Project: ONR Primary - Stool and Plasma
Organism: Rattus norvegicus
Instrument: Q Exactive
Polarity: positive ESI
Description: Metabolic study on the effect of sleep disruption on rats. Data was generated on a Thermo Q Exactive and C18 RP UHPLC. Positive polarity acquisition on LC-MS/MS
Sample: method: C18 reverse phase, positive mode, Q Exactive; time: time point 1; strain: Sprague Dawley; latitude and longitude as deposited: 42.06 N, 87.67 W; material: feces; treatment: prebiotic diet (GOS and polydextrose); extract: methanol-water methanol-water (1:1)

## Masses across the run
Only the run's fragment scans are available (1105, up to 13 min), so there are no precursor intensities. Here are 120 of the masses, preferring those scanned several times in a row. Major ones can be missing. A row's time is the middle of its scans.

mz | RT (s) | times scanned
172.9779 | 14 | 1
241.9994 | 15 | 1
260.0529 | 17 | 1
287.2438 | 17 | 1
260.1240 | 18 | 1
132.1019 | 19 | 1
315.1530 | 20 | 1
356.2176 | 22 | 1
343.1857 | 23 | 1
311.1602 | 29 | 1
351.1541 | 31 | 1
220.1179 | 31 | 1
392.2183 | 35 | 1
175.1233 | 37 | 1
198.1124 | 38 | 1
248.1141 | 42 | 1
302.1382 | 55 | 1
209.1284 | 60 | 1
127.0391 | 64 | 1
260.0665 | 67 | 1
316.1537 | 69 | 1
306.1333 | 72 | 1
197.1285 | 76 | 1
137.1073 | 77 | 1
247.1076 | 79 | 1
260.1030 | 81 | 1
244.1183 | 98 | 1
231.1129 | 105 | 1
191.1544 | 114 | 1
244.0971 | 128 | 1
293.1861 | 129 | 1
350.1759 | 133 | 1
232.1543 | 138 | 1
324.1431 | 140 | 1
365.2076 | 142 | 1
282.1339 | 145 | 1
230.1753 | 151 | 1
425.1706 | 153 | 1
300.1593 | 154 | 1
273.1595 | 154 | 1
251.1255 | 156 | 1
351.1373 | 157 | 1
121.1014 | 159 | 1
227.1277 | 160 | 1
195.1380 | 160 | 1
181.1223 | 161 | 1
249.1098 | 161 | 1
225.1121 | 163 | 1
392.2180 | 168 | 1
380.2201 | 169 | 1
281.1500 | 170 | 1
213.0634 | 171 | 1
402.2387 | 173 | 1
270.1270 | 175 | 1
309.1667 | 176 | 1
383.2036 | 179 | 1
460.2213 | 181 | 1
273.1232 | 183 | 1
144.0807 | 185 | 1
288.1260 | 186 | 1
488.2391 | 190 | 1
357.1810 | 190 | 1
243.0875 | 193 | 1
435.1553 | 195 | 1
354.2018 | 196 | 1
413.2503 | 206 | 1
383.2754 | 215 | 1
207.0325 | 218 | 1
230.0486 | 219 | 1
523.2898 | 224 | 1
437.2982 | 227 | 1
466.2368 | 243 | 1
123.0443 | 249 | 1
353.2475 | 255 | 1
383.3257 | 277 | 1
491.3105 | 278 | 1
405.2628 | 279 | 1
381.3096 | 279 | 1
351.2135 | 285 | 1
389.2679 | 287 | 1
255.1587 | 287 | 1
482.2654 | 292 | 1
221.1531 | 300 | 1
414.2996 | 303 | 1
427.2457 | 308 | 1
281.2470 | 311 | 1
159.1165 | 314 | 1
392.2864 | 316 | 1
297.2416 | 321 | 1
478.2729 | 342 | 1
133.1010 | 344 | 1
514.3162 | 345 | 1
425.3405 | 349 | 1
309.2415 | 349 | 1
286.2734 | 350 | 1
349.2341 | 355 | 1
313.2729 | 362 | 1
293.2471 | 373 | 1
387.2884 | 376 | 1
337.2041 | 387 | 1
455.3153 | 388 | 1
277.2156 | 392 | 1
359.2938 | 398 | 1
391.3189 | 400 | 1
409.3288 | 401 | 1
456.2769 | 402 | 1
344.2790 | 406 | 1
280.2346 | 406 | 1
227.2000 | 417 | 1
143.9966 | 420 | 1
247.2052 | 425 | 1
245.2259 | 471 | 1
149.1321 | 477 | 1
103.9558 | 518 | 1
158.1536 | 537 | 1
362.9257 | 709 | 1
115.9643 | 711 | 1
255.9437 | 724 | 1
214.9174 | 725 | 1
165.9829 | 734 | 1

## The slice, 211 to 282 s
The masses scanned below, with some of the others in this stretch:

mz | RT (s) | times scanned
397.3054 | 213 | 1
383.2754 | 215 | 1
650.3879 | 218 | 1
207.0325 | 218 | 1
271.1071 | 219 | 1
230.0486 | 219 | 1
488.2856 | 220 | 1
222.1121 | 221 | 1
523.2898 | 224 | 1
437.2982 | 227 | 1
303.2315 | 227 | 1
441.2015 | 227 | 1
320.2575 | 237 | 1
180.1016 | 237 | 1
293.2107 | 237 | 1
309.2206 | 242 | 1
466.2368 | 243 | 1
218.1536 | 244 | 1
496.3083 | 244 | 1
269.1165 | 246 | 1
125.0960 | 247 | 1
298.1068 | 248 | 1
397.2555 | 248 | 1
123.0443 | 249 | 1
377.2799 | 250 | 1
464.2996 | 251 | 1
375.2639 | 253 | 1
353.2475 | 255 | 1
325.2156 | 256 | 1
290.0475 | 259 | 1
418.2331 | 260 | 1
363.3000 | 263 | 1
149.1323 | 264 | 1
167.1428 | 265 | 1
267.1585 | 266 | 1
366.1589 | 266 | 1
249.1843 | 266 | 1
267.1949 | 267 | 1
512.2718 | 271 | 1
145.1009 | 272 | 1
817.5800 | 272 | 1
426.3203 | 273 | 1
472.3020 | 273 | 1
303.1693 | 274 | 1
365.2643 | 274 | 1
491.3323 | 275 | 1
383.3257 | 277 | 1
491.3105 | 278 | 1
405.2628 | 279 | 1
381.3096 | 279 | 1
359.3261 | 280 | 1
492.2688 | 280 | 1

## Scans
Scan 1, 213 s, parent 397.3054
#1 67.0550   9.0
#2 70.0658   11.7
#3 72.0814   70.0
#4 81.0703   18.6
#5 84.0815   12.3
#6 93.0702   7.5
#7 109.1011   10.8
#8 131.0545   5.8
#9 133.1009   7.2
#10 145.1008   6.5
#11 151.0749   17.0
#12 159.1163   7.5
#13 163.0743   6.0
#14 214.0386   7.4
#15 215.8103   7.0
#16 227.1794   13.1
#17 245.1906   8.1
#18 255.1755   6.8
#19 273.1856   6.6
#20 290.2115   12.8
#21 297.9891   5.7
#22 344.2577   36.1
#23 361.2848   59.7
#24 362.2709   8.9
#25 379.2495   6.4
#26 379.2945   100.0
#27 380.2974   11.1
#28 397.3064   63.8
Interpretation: Likely formula C22H40N2O4 ([M+H]+, ion C22H41N2O4+).
Annotated peaks:
  67.0550 C5H7+
  70.0658 C4H8N+
  72.0814 C4H10N+
  81.0703 C6H9+
  84.0815 C5H10N+
  93.0702 C7H9+
  109.1011 C8H13+
  133.1009 C10H13+
  145.1008 C11H13+
  151.0749 C9H11O2+
  159.1163 C12H15+
  344.2577 C22H34NO2+ (loss of 2 H2O + NH3)
  361.2848 C22H37N2O2+ (loss of 2 H2O)
  379.2945 C22H39N2O3+ (loss of H2O)
  397.3064 C22H41N2O4+ (precursor)

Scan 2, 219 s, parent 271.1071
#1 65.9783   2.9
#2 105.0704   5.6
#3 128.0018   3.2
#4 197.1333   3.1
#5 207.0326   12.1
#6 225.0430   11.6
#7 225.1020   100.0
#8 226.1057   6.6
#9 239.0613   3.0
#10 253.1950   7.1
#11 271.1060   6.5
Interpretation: Composition C15H15N2O3+; not identified further.
Annotated peaks:
  105.0704 C8H9+ (loss of C7H6N2O3)
  225.0430 C13H7NO3+•
  225.1020 C14H13N2O+ (loss of CH2O2)
  271.1060 C15H15N2O3+ (precursor)
Ranked candidates for C15H14N2O3 [M+H]+:
  3-phenyl-2-(pyridine-2-carbonylamino)propanoic acid, O=C(NC(Cc1ccccc1)C(=O)O)c1ccccn1: 0.11
  3-phenyl-2-(pyridine-3-carbonylamino)propanoic acid, O=C(NC(Cc1ccccc1)C(=O)O)c1cccnc1: 0.04
  something else: 0.85

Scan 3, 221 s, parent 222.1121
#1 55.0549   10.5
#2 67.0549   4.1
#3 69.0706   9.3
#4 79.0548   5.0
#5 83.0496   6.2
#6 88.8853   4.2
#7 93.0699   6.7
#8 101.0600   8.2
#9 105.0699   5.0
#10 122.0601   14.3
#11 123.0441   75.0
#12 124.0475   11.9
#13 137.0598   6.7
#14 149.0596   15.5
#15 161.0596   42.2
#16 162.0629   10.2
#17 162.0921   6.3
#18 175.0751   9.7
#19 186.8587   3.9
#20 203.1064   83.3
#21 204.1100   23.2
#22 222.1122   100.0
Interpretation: Composition C12H16NO3+; not identified further.
Annotated peaks:
  55.0549 C4H7+ (loss of C8H9NO3)
  67.0549 C5H7+ (loss of C7H9NO3)
  69.0706 C5H9+ (loss of C7H7NO3)
  79.0548 C6H7+ (loss of C6H9NO3)
  83.0496 C5H7O+ (loss of C7H9NO2)
  93.0699 C7H9+ (loss of C5H7NO3)
  101.0600 C5H9O2+ (loss of C7H7NO)
  105.0699 C8H9+ (loss of C4H7NO3)
  122.0601 C7H8NO+ (loss of C5H8O2)
  123.0441 C7H7O2+ (loss of C5H9NO)
  137.0598 C8H9O2+ (loss of C4H7NO)
  149.0596 C9H9O2+ (loss of C3H7NO)
  161.0596 C10H9O2+ (loss of C2H7NO)
  162.0921 C10H12NO+ (loss of C2H4O2)
  175.0751 C11H11O2+ (loss of CH5NO)
  222.1122 C12H16NO3+ (precursor)

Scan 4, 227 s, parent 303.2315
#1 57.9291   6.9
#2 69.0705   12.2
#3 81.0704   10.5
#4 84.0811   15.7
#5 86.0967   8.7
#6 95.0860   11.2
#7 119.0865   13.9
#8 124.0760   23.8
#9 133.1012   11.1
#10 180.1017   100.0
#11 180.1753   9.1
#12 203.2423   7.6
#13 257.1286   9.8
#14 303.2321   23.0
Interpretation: By mass alone: 133.1012 C10H13+, 95.0860 C7H11+, 86.0967 C5H12N+, 84.0811 C5H10N+, 81.0704 C6H9+, 69.0705 C5H9+.

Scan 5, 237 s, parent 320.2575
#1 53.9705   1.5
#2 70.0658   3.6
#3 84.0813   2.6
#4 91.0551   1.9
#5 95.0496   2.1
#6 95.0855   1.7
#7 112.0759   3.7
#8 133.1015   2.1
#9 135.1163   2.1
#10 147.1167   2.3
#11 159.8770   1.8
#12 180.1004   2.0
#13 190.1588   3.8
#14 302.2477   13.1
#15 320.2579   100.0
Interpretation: Likely formula C20H33NO2 ([M+H]+, ion C20H34NO2+).
Annotated peaks:
  70.0658 C4H8N+
  84.0813 C5H10N+
  91.0551 C7H7+
  95.0496 C6H7O+
  95.0855 C7H11+
  112.0759 C6H10NO+
  133.1015 C10H13+ (loss of C10H21NO2)
  135.1163 C10H15+ (loss of C10H19NO2)
  147.1167 C11H15+ (loss of C9H19NO2)
  190.1588 C13H20N+ (loss of C7H14O2)
  302.2477 C20H32NO+ (loss of H2O)
  320.2579 C20H34NO2+ (precursor)

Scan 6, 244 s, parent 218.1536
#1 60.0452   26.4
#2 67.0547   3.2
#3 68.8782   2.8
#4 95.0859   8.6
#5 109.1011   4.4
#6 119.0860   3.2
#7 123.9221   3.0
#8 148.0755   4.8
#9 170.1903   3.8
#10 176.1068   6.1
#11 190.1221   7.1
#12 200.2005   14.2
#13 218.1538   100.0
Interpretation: Composition C14H20NO+; not identified further.
Annotated peaks:
  60.0452 C2H6NO+ (loss of C12H14)
  67.0547 C5H7+ (loss of C9H13NO)
  95.0859 C7H11+ (loss of C7H9NO)
  109.1011 C8H13+ (loss of C6H7NO)
  119.0860 C9H11+ (loss of C5H9NO)
  148.0755 C9H10NO+ (loss of C5H10)
  176.1068 C11H14NO+ (loss of C3H6)
  190.1221 C12H16NO+ (loss of C2H4)
  218.1538 C14H20NO+ (precursor)

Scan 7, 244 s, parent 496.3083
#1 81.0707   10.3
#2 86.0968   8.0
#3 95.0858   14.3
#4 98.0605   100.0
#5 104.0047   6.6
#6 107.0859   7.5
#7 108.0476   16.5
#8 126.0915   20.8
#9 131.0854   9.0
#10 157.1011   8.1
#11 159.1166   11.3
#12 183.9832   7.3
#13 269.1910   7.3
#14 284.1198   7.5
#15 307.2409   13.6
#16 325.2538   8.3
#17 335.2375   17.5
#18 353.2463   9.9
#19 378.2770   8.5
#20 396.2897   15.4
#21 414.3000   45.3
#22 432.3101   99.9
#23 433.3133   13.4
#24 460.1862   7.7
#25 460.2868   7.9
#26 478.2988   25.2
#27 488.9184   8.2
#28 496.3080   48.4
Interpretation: Composition C27H46NO5S+; not identified further. Likely class: Steroids and steroid derivatives.
Annotated peaks:
  81.0707 C6H9+
  86.0968 C5H12N+
  95.0858 C7H11+
  98.0605 C5H8NO+
  107.0859 C8H11+
  108.0476 C3H10NOS+
  126.0915 C7H12NO+
  131.0854 C10H11+
  157.1011 C12H13+
  159.1166 C12H15+
  269.1910 C19H25O+
  325.2538 C23H33O+
  335.2375 C24H31O+
  396.2897 C26H38NO2+
  414.3000 C26H40NO3+
  432.3101 C26H42NO4+ (loss of CH4OS)
  460.2868 C27H42NO3S+ (loss of 2 H2O)
  478.2988 C27H44NO4S+ (loss of H2O)
  496.3080 C27H46NO5S+ (precursor)

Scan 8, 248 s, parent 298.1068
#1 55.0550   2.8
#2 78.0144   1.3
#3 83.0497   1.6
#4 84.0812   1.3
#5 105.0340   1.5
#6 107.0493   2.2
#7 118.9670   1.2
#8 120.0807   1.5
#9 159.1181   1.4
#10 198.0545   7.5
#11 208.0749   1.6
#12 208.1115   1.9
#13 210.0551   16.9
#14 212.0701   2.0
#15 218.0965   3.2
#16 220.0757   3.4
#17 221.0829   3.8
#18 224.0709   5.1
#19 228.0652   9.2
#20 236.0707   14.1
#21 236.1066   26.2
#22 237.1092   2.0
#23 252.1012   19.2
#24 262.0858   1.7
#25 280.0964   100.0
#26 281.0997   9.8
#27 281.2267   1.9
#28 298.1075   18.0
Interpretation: Likely formula C17H15NO4 ([M+H]+, ion C17H16NO4+). Likely class: Isoquinolines and derivatives.
Annotated peaks:
  198.0545 C12H8NO2+ (loss of C5H8O2)
  210.0551 C13H8NO2+ (loss of C4H8O2)
  224.0709 C14H10NO2+ (loss of C3H6O2)
  228.0652 C13H10NO3+ (loss of C4H6O)
  236.0707 C15H10NO2+ (loss of C2H6O2)
  236.1066 C16H14NO+ (loss of CH2O3)
  252.1012 C16H14NO2+ (loss of CH2O2)
  280.0964 C17H14NO3+ (loss of H2O)
  298.1075 C17H16NO4+ (precursor)
Ranked candidates for C17H15NO4 [M+H]+:
  O=C(O)CCCCN1C(=O)c2cccc3cccc(c23)C1=O (in silico): 0.20
  something else: 0.80

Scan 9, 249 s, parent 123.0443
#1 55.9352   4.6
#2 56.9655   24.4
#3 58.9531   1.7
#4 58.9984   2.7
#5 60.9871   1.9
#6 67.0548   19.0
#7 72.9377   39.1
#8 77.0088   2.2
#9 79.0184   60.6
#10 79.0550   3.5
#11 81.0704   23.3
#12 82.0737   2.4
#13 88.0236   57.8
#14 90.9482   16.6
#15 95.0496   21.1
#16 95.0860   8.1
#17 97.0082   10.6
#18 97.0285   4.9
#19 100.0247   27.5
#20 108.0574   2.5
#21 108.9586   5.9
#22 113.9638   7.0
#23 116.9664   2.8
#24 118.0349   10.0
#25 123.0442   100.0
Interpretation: Likely formula C7H6O2 ([M+H]+, ion C7H7O2+).

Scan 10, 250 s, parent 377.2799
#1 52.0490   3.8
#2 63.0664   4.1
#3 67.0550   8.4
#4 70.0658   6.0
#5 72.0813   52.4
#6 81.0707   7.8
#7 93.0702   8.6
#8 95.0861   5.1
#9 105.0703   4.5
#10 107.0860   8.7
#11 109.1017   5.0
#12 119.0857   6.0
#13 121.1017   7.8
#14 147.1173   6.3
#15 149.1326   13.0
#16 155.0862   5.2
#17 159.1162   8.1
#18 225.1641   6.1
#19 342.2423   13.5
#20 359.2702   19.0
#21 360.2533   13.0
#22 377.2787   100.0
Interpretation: Composition C22H37N2O3+; not identified further.
Annotated peaks:
  67.0550 C5H7+
  70.0658 C4H8N+
  72.0813 C4H10N+
  81.0707 C6H9+
  93.0702 C7H9+
  95.0861 C7H11+
  105.0703 C8H9+
  107.0860 C8H11+
  109.1017 C8H13+
  119.0857 C9H11+
  121.1017 C9H13+
  147.1173 C11H15+
  149.1326 C11H17+
  155.0862 C12H11+
  159.1162 C12H15+
  342.2423 C22H32NO2+ (loss of H2O + NH3)
  359.2702 C22H35N2O2+ (loss of H2O)
  360.2533 C22H34NO3+ (loss of NH3)
  377.2787 C22H37N2O3+ (precursor)

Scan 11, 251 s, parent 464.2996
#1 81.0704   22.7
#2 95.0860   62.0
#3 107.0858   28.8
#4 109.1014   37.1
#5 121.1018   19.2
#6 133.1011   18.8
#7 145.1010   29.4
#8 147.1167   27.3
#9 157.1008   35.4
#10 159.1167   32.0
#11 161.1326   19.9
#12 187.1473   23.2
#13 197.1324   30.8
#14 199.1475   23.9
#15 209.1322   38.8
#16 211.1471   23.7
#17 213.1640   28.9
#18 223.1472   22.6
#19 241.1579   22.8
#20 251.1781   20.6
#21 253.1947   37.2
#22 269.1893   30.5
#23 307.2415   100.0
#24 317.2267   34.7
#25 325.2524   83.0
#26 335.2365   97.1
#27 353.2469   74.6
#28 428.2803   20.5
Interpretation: Likely formula C26H41NO6 ([M+H]+, ion C26H42NO6+). Likely class: Steroids and steroid derivatives.
Annotated peaks:
  81.0704 C6H9+
  95.0860 C7H11+
  107.0858 C8H11+
  109.1014 C8H13+
  121.1018 C9H13+
  133.1011 C10H13+
  145.1010 C11H13+
  147.1167 C11H15+
  157.1008 C12H13+
  159.1167 C12H15+
  161.1326 C12H17+
  187.1473 C14H19+
  197.1324 C15H17+
  199.1475 C15H19+
  209.1322 C16H17+
  213.1640 C16H21+
  241.1579 C17H21O+
  253.1947 C19H25+
  269.1893 C19H25O+ (loss of C7H17NO5)
  307.2415 C23H31+
  317.2267 C24H29+
  325.2524 C23H33O+ (loss of C3H9NO5)
  335.2365 C24H31O+
  353.2469 C24H33O2+
  428.2803 C26H38NO4+ (loss of 2 H2O)
Ranked candidates for C26H41NO6 [M+H]+:
  CC(=CCC(=O)NCC(=O)O)C1CCC2C3C(O)C(O)C4CC(O)CCC4(C)C3CCC12C (in silico): 0.11
  something else: 0.89

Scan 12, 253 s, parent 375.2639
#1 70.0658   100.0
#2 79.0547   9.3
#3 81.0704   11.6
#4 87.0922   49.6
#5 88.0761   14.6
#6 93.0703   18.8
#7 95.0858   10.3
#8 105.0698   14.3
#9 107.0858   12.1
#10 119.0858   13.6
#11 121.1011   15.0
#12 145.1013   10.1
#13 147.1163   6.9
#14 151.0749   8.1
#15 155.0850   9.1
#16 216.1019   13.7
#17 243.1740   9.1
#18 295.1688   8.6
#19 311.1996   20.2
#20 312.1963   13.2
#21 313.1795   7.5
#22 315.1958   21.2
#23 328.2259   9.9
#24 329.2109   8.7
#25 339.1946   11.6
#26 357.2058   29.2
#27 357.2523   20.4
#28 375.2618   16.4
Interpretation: Best ion formula, uncertain: C22H35N2O3+. This ion alone may not settle the call.
Annotated peaks:
  70.0658 C4H8N+
  79.0547 C6H7+
  81.0704 C6H9+
  87.0922 C4H11N2+
  88.0761 C4H10NO+
  93.0703 C7H9+
  95.0858 C7H11+
  105.0698 C8H9+
  107.0858 C8H11+
  119.0858 C9H11+
  121.1011 C9H13+
  145.1013 C11H13+
  147.1163 C11H15+
  151.0749 C9H11O2+
  155.0850 C12H11+
  216.1019 C13H14NO2+ (loss of C9H21NO)
  243.1740 C17H23O+ (loss of C5H12N2O2)
  311.1996 C21H27O2+
  312.1963 C20H26NO2+
  315.1958 C20H27O3+ (loss of C2H8N2)
  329.2109 C21H29O3+ (loss of CH6N2)
  375.2618 C22H35N2O3+ (precursor)

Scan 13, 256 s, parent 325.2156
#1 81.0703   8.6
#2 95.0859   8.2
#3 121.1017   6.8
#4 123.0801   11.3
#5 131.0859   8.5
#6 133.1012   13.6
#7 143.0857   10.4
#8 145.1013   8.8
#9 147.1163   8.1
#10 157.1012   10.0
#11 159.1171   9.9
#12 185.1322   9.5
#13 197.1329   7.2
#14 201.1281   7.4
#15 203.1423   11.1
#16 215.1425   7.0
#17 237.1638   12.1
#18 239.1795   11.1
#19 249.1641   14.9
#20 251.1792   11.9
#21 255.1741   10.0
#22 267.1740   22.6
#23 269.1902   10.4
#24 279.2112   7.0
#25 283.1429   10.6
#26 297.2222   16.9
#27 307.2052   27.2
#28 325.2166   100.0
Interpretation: Composition C22H29O2+; not identified further.
Annotated peaks:
  81.0703 C6H9+
  95.0859 C7H11+
  121.1017 C9H13+
  123.0801 C8H11O+
  131.0859 C10H11+ (loss of C12H18O2)
  133.1012 C10H13+ (loss of C12H16O2)
  143.0857 C11H11+ (loss of C11H18O2)
  145.1013 C11H13+ (loss of C11H16O2)
  147.1163 C11H15+ (loss of C11H14O2)
  157.1012 C12H13+ (loss of C10H16O2)
  159.1171 C12H15+ (loss of C10H14O2)
  185.1322 C14H17+ (loss of C8H12O2)
  197.1329 C15H17+ (loss of C7H12O2)
  201.1281 C14H17O+ (loss of C8H12O)
  203.1423 C14H19O+ (loss of C8H10O)
  215.1425 C15H19O+ (loss of C7H10O)
  237.1638 C18H21+ (loss of C4H8O2)
  239.1795 C18H23+ (loss of C4H6O2)
  249.1641 C19H21+ (loss of C3H8O2)
  251.1792 C19H23+ (loss of C3H6O2)
  255.1741 C18H23O+ (loss of C4H6O)
  267.1740 C19H23O+ (loss of C3H6O)
  269.1902 C19H25O+ (loss of C3H4O)
  279.2112 C21H27+ (loss of CH2O2)
  297.2222 C21H29O+ (loss of CO)
  307.2052 C22H27O+ (loss of H2O)
  325.2166 C22H29O2+ (precursor)

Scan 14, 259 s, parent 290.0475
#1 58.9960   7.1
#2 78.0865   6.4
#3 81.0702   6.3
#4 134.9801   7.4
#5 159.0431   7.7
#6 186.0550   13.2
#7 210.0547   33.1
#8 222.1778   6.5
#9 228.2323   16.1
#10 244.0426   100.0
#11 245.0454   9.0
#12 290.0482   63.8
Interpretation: Best ion formula, uncertain: C14H12NO4S+.
Annotated peaks:
  58.9960 C2H3S+
  186.0550 C11H8NO2+ (loss of C3H4O2S)
  210.0547 C13H8NO2+ (loss of CH4O2S)
  244.0426 C13H10NO2S+ (loss of CH2O2)
  290.0482 C14H12NO4S+ (precursor)

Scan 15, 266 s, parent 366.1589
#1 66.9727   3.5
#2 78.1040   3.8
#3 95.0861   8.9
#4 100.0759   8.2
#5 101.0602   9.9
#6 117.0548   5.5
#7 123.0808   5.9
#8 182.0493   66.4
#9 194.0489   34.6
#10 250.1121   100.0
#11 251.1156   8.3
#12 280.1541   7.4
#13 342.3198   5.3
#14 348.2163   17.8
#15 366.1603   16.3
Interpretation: Likely formula C16H23N5O3S ([M+H]+, ion C16H24N5O3S+). Likely class: Purine nucleosides.
Annotated peaks:
  95.0861 C7H11+
  100.0759 C5H10NO+
  101.0602 C5H9O2+
  117.0548 C5H9O3+
  123.0808 C8H11O+
  182.0493 C6H8N5S+ (loss of C10H16O3)
  194.0489 C7H8N5S+ (loss of C9H16O3)
  250.1121 C11H16N5S+ (loss of C5H8O3)
  366.1603 C16H24N5O3S+ (precursor)
Ranked candidates for C16H23N5O3S [M+H]+:
  CSc1nc(NCC=C(C)C)c2ncn(C3CC(O)C(CO)O3)c2n1 (in silico): 0.19
  something else: 0.81

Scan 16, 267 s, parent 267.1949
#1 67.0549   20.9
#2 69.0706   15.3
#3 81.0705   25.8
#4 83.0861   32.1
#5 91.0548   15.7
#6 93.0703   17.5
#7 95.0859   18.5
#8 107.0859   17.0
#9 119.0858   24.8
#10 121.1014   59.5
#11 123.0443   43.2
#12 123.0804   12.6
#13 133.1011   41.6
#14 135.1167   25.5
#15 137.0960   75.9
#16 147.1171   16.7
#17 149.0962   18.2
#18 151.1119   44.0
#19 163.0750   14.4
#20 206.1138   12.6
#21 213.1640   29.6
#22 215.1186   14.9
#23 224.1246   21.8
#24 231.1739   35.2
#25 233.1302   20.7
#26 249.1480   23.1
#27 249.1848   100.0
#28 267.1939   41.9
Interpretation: Composition C16H27O3+; not identified further.
Annotated peaks:
  67.0549 C5H7+
  69.0706 C5H9+ (loss of C11H18O3)
  81.0705 C6H9+ (loss of C10H18O3)
  83.0861 C6H11+ (loss of C10H16O3)
  91.0548 C7H7+ (loss of C9H20O3)
  93.0703 C7H9+ (loss of C9H18O3)
  95.0859 C7H11+ (loss of C9H16O3)
  107.0859 C8H11+ (loss of C8H16O3)
  119.0858 C9H11+ (loss of C7H16O3)
  121.1014 C9H13+ (loss of C7H14O3)
  123.0443 C7H7O2+ (loss of C9H20O)
  123.0804 C8H11O+ (loss of C8H16O2)
  133.1011 C10H13+ (loss of C6H14O3)
  135.1167 C10H15+ (loss of C6H12O3)
  137.0960 C9H13O+ (loss of C7H14O2)
  147.1171 C11H15+ (loss of C5H12O3)
  149.0962 C10H13O+ (loss of C6H14O2)
  151.1119 C10H15O+ (loss of C6H12O2)
  213.1640 C16H21+ (loss of 3 H2O)
  231.1739 C16H23O+ (loss of 2 H2O)
  249.1848 C16H25O2+ (loss of H2O)
  267.1939 C16H27O3+ (precursor)

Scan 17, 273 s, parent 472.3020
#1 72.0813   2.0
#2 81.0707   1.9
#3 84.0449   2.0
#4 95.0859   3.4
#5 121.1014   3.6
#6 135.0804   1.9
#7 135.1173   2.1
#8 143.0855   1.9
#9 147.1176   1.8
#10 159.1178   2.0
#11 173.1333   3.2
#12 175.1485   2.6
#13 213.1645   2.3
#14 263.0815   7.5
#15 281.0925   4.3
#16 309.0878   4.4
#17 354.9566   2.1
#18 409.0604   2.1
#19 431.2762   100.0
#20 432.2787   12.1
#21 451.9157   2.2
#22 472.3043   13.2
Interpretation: Best ion formula, uncertain: C26H43NNaO5+. This ion alone may not settle the call.
Annotated peaks:
  431.2762 C24H40NaO5+ (loss of C2H3N)
  472.3043 C26H43NNaO5+ (precursor)

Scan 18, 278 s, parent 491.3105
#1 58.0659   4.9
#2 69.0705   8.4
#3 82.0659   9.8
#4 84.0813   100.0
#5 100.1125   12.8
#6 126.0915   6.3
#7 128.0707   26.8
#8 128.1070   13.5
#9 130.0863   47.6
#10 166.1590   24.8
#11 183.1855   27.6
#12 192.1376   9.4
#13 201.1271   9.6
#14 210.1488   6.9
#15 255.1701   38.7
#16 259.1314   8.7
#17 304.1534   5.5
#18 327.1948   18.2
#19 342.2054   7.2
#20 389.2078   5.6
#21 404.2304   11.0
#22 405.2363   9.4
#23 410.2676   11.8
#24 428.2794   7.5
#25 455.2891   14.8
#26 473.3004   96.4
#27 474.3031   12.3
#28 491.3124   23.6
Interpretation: Best ion formula, uncertain: C27H43N2O6+.
Annotated peaks:
  58.0659 C3H8N+
  69.0705 C5H9+
  82.0659 C5H8N+
  84.0813 C5H10N+
  100.1125 C6H14N+
  126.0915 C7H12NO+
  128.0707 C6H10NO2+
  128.1070 C7H14NO+
  130.0863 C6H12NO2+
  166.1590 C11H20N+
  183.1855 C11H23N2+
  192.1376 C12H18NO+
  201.1271 C14H17O+
  210.1488 C12H20NO2+
  255.1701 C13H23N2O3+
  304.1534 C17H22NO4+ (loss of C10H21NO2)
  327.1948 C21H27O3+ (loss of C6H16N2O3)
  342.2054 C21H28NO3+ (loss of C6H15NO3)
  389.2078 C21H29N2O5+ (loss of C6H14O)
  404.2304 C22H32N2O5+•
  410.2676 C23H38O6+•
  428.2794 C26H38NO4+ (loss of CH5NO2)
  455.2891 C27H39N2O4+ (loss of 2 H2O)
  473.3004 C27H41N2O5+ (loss of H2O)
  491.3124 C27H43N2O6+ (precursor)

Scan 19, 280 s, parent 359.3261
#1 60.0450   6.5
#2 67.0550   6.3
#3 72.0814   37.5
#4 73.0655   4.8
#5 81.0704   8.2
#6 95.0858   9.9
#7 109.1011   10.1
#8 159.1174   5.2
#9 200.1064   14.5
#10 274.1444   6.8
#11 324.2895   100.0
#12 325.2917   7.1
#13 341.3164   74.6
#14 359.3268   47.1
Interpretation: Likely formula C20H42N2O3 ([M+H]+, ion C20H43N2O3+).
Annotated peaks:
  60.0450 C2H6NO+
  67.0550 C5H7+
  72.0814 C4H10N+
  73.0655 C4H9O+
  81.0704 C6H9+
  95.0858 C7H11+
  109.1011 C8H13+
  159.1174 C12H15+
  324.2895 C20H38NO2+ (loss of H2O + NH3)
  341.3164 C20H41N2O2+ (loss of H2O)
  359.3268 C20H43N2O3+ (precursor)
Ranked candidates for C20H42N2O3 [M+H]+:
  NCCCCNC(=O)CCCCCCCCC(O)CCCCCCO (in silico): 0.09
  NCCCCNC(=O)CCCCCCCC(O)CCCCCCCO (in silico): 0.07
  something else: 0.84

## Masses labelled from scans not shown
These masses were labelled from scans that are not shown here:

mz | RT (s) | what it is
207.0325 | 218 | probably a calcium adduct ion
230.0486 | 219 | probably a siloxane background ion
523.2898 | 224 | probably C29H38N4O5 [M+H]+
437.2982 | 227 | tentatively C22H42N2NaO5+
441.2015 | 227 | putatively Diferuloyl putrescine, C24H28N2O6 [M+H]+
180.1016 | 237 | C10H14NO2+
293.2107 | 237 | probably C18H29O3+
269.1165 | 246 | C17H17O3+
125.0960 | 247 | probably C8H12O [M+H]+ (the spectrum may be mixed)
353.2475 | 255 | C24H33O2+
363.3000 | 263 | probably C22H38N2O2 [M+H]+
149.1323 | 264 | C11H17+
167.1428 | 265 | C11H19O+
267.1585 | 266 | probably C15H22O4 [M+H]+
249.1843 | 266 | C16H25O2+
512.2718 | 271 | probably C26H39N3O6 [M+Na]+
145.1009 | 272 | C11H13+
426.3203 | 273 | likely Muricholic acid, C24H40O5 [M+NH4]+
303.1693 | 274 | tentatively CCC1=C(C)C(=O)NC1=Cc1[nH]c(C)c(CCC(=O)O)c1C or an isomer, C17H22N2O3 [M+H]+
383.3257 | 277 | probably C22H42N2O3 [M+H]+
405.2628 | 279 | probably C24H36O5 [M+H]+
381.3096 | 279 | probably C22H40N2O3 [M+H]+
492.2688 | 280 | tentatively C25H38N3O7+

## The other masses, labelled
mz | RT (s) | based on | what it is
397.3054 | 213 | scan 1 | probably C22H40N2O4 [M+H]+
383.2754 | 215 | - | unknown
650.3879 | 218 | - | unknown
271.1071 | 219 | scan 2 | C15H15N2O3+
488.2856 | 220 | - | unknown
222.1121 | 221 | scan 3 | C12H16NO3+
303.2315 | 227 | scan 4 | unknown
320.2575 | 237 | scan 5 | probably C20H33NO2 [M+H]+
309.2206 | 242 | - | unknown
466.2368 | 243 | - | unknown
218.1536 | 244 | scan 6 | C14H20NO+
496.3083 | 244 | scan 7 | C27H46NO5S+
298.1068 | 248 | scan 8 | probably C17H15NO4 [M+H]+
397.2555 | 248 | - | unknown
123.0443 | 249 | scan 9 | probably C7H6O2 [M+H]+
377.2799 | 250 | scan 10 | C22H37N2O3+
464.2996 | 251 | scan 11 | probably C26H41NO6 [M+H]+
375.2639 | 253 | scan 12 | tentatively C22H35N2O3+
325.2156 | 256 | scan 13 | C22H29O2+
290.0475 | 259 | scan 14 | tentatively C14H12NO4S+
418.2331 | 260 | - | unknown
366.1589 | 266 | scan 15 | probably C16H23N5O3S [M+H]+
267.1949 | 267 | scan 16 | C16H27O3+
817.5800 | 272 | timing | probably [2M+H]+ of the molecule that gives 426.3203 (likely Muricholic acid)
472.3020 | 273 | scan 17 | tentatively C26H43NNaO5+
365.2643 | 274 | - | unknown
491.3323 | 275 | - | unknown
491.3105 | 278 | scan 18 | tentatively C27H43N2O6+
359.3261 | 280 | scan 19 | probably C20H42N2O3 [M+H]+

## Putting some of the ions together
- At 273 s, 2 masses probably come from one molecule, likely Muricholic acid (C24H40O5): 426.3203 [M+NH4]+ and 817.5800 [2M+H]+.